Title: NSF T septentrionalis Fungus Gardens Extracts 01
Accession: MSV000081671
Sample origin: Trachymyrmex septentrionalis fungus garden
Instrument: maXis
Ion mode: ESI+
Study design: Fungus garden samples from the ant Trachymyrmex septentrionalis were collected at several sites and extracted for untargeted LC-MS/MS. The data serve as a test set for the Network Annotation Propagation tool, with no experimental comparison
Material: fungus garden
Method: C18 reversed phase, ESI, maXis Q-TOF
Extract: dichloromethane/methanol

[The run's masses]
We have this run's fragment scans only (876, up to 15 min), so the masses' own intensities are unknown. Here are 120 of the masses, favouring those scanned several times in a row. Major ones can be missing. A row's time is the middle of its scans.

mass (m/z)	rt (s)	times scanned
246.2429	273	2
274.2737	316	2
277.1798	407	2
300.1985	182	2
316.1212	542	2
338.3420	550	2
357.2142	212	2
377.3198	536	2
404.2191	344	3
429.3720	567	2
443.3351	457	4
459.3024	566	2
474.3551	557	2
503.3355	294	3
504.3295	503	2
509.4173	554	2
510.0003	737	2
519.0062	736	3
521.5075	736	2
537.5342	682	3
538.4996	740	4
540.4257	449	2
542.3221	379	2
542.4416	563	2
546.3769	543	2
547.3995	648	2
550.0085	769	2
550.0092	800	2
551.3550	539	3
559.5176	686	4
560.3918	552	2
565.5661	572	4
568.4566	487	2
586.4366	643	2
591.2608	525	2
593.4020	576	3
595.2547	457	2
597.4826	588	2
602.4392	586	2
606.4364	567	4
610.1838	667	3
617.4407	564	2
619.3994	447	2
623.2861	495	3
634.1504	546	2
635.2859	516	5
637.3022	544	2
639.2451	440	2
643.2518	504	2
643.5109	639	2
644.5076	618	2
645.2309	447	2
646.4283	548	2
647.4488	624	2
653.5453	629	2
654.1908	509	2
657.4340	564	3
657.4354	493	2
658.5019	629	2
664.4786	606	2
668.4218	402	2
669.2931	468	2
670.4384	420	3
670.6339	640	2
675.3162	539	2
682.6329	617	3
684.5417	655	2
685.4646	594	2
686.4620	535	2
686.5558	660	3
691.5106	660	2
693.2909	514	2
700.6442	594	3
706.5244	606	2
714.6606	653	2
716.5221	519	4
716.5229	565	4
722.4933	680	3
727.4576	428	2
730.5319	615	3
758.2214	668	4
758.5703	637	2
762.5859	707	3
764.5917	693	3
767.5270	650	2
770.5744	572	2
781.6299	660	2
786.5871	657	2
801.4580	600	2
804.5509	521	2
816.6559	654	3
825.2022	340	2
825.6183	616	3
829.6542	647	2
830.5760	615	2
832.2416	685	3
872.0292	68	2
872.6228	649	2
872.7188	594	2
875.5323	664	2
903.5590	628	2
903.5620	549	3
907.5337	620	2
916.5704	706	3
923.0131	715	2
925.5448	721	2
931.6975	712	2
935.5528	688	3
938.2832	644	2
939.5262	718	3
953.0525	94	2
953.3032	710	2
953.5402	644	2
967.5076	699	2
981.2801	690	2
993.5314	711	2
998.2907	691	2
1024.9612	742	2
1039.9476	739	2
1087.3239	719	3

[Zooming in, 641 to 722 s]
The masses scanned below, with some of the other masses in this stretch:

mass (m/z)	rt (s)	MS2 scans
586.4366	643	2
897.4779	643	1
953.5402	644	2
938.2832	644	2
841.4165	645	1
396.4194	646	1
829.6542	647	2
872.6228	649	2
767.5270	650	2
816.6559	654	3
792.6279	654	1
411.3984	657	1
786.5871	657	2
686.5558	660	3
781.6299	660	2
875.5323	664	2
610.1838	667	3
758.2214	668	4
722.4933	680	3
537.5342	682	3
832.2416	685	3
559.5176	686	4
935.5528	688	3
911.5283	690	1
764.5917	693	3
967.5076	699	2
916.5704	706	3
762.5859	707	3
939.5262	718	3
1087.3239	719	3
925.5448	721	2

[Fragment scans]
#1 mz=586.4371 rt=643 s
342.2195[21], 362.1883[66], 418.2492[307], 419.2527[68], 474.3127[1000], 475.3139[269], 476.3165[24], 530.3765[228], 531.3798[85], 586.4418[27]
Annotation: C36H61NO3P+; most likely C36H60NO3P as [M+H]+. No structure assigned.
Peak formulas, by exact mass: 362.1883 C20H29NO3P+; 418.2492 C24H37NO3P+; 474.3127 C28H45NO3P+; 530.3765 C32H53NO3P+ loss of C4H8; 586.4418 precursor
Structure candidates for C36H60NO3P [M+H]+, most likely first: CCCCN(CCCC)P(=O)(Oc1ccc(C(C)(C)C)cc1C(C)(C)C)Oc1ccc(C(C)(C)C)cc1C(C)(C)C (in silico) 11%; CC(C)(C)c1cc(C(C)(C)C)c(OP(N)(=O)Oc2c(C(C)(C)C)cc(C(C)(C)C)cc2C(C)(C)C)c(C(C)(C)C)c1 (in silico) 3%; other 86%

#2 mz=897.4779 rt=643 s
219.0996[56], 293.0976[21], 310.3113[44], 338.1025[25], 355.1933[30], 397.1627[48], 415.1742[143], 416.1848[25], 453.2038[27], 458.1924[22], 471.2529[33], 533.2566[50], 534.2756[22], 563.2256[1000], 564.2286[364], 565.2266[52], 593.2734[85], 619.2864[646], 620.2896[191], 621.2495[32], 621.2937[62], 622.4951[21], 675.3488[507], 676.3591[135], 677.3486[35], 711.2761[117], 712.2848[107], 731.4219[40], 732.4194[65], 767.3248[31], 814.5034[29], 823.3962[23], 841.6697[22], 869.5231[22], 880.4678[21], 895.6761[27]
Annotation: Tentative composition C53H69O12+.
Peak formulas, by exact mass: 397.1627 C23H25O6+; 415.1742 C23H27O7+; 533.2566 C25H41O12+; 563.2256 C32H35O9+; 565.2266 C28H37O12+; 593.2734 C34H41O9+; 675.3488 C40H51O9+; 676.3591 C40H52O9+•; 711.2761 C41H43O11+; 712.2848 C41H44O11+•
Structure candidates for C53H68O12 [M+H]+, most likely first: CC(C)(C)c1cc(CCC(=O)OCC(COC(=O)CCc2ccc(O)cc2)(COC(=O)CCc2ccc(O)cc2)COC(=O)CCc2cc(C(C)(C)C)c(O)c(C(C)(C)C)c2)ccc1O (in silico) 14%; other 86%

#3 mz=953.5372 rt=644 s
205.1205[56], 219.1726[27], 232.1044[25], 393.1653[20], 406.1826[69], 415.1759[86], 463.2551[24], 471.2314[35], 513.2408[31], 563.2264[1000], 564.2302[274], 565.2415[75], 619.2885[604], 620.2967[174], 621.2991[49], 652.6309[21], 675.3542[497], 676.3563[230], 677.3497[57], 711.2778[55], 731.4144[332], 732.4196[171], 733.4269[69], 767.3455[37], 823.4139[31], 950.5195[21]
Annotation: Tentative composition C56H74N4NaO8+. Another ion of the same compound would help confirm this.
Peak formulas, by exact mass: 205.1205 C11H18NaO2+; 406.1826 C19H29NNaO7+; 711.2778 C40H40N4NaO7+

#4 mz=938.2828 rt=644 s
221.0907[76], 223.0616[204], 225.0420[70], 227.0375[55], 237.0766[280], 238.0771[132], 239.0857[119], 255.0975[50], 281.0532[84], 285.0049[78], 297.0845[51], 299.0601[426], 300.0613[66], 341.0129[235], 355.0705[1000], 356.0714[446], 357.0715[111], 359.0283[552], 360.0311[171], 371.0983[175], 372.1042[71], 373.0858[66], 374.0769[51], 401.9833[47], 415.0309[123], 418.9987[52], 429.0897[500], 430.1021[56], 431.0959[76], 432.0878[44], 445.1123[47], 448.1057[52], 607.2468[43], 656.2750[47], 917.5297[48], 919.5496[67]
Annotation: Reads as siloxane background ion.

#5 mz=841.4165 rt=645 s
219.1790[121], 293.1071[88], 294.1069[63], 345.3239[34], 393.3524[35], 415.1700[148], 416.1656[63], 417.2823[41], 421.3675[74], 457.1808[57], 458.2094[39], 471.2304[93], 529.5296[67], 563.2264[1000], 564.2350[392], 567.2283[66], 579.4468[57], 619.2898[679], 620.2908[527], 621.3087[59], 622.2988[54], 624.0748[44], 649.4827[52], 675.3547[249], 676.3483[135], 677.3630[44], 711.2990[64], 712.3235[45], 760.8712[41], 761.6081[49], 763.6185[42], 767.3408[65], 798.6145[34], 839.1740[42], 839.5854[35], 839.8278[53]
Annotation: [M+H]+ of C49H60O12; best candidate, uncertain: CC(C)(C)c1cc(CCC(=O)OCC(COC(=O)CCc2ccc(O)cc2)(COC(=O)CCc2ccc(O)cc2)COC(=O)CCc2ccc(O)cc2)cc(C(C)(C)C)c1O. Class: Carboxylic acids and derivatives. A better scan would help confirm this.
Peak formulas, by exact mass: 415.1700 C30H23O2+; 417.2823 C22H41O7+; 421.3675 C27H49O3+; 457.1808 C32H25O3+; 471.2304 C34H31O2+; 563.2264 C32H35O9+; 564.2350 C32H36O9+•; 619.2898 C36H43O9+; 675.3547 C40H51O9+; 677.3630 C47H49O4+; 767.3408 C45H51O11+ loss of C4H10O
Structure candidates for C49H60O12 [M+H]+, most likely first: CC(C)(C)c1cc(CCC(=O)OCC(COC(=O)CCc2ccc(O)cc2)(COC(=O)CCc2ccc(O)cc2)COC(=O)CCc2ccc(O)cc2)cc(C(C)(C)C)c1O 59%; other 41%

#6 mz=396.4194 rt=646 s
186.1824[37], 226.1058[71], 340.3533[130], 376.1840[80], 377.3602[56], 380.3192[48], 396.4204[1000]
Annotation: Tentative composition C26H54NO+. A better scan would help confirm this.

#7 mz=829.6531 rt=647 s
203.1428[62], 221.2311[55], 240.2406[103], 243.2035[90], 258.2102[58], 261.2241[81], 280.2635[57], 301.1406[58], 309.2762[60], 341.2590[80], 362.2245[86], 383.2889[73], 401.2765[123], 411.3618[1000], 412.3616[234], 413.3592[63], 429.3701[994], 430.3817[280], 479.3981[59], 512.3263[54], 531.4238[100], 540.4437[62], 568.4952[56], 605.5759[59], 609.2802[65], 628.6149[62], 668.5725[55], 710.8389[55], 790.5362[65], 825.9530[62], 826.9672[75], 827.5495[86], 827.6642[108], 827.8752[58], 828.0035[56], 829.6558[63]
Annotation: Tentative composition C51H89O8+. A better scan would help confirm this.

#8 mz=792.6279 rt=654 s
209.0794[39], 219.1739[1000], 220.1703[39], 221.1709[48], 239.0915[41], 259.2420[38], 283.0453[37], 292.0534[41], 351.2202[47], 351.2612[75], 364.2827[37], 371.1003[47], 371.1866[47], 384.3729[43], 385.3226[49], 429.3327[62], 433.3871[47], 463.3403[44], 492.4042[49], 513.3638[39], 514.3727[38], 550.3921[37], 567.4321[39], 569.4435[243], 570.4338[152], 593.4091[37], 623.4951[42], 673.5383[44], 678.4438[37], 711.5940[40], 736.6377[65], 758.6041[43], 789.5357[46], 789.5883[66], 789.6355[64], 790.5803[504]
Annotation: [M+NH4]+ of C54H78O3; best candidate, uncertain: Irganox 1330, Cc1c(Cc2cc(C(C)(C)C)c(O)c(C(C)(C)C)c2)c(C)c(Cc2cc(C(C)(C)C)c(O)c(C(C)(C)C)c2)c(C)c1Cc1cc(C(C)(C)C)c(O)c(C(C)(C)C)c1.
Peak formulas, by exact mass: 219.1739 C15H23O+; 736.6377 C52H82NO+ loss of C2O2
Structure candidates for C54H78O3 [M+NH4]+, most likely first: Irganox 1330, Cc1c(Cc2cc(C(C)(C)C)c(O)c(C(C)(C)C)c2)c(C)c(Cc2cc(C(C)(C)C)c(O)c(C(C)(C)C)c2)c(C)c1Cc1cc(C(C)(C)C)c(O)c(C(C)(C)C)c1 63%; other 37%

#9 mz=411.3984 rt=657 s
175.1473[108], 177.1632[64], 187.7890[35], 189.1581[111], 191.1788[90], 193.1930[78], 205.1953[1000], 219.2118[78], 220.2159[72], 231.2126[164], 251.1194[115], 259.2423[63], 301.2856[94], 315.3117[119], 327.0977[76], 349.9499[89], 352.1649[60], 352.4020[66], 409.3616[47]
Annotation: Tentative composition C30H51+.
Peak formulas, by exact mass: 175.1473 C13H19+; 177.1632 C13H21+; 191.1788 C14H23+; 205.1953 C15H25+; 259.2423 C19H31+

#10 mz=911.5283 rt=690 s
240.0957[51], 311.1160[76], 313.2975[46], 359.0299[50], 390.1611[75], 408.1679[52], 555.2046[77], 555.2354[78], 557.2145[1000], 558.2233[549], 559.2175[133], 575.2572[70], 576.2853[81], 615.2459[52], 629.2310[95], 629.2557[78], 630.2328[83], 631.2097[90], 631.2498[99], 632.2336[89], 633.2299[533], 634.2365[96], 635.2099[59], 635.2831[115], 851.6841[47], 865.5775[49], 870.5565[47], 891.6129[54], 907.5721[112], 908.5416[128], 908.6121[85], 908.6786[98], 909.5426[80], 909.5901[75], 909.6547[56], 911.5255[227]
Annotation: C54H72N4NaO7+; most likely C54H72N4O7 as [M+Na]+. No structure assigned. Another ion of the same compound would help confirm this.
Peak formulas, by exact mass: 240.0957 C8H15N3NaO4+; 311.1160 C19H16N2NaO+; 408.1679 C24H23N3NaO2+; 557.2145 C32H30N4NaO4+; 575.2572 C39H36NaO3+; 629.2557 C40H37O7+; 631.2498 C35H36N4NaO6+; 632.2336 C35H35N3NaO7+; 633.2299 C34H34N4NaO7+; 911.5255 precursor

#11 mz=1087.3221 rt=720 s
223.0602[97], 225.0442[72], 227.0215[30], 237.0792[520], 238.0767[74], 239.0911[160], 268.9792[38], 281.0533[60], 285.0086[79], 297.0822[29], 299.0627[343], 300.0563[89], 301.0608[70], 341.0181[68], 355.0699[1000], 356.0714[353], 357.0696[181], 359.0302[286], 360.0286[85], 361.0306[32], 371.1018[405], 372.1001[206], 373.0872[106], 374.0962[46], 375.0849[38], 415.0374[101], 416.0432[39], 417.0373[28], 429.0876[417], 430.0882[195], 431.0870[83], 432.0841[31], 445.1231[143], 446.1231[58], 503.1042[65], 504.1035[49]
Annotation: Reads as siloxane background ion.

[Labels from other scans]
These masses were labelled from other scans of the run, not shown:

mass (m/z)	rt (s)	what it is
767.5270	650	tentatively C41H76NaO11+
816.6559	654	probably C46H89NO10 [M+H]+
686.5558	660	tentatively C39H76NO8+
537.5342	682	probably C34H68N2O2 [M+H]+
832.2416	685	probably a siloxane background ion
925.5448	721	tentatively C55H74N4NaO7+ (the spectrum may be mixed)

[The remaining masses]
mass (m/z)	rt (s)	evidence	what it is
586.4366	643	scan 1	probably C36H60NO3P [M+H]+
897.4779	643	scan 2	tentatively C53H69O12+
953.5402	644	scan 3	tentatively C56H74N4NaO8+
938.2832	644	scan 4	probably a siloxane background ion
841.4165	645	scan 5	tentatively CC(C)(C)c1cc(CCC(=O)OCC(COC(=O)CCc2ccc(O)cc2)(COC(=O)CCc2ccc(O)cc2)COC(=O)CCc2ccc(O)cc2)cc(C(C)(C)C)c1O, C49H60O12 [M+H]+, usually a lab contaminant
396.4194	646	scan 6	tentatively C26H54NO+
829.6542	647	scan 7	tentatively C51H89O8+
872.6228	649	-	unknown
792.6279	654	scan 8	tentatively Irganox 1330, C54H78O3 [M+NH4]+, usually a lab contaminant
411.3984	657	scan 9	tentatively C30H51+
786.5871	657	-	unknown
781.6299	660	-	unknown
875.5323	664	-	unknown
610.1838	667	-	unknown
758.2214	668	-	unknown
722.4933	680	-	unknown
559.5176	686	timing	probably [M+Na]+ of the molecule that gives 537.5342 (C34H68N2O2)
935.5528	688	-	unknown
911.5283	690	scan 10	probably C54H72N4O7 [M+Na]+
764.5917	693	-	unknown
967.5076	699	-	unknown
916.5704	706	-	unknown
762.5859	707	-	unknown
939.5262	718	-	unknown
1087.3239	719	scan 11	probably a siloxane background ion

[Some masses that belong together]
- At 682 s, 2 masses probably come from one molecule, C34H68N2O2: 537.5342 [M+H]+ and 559.5176 [M+Na]+.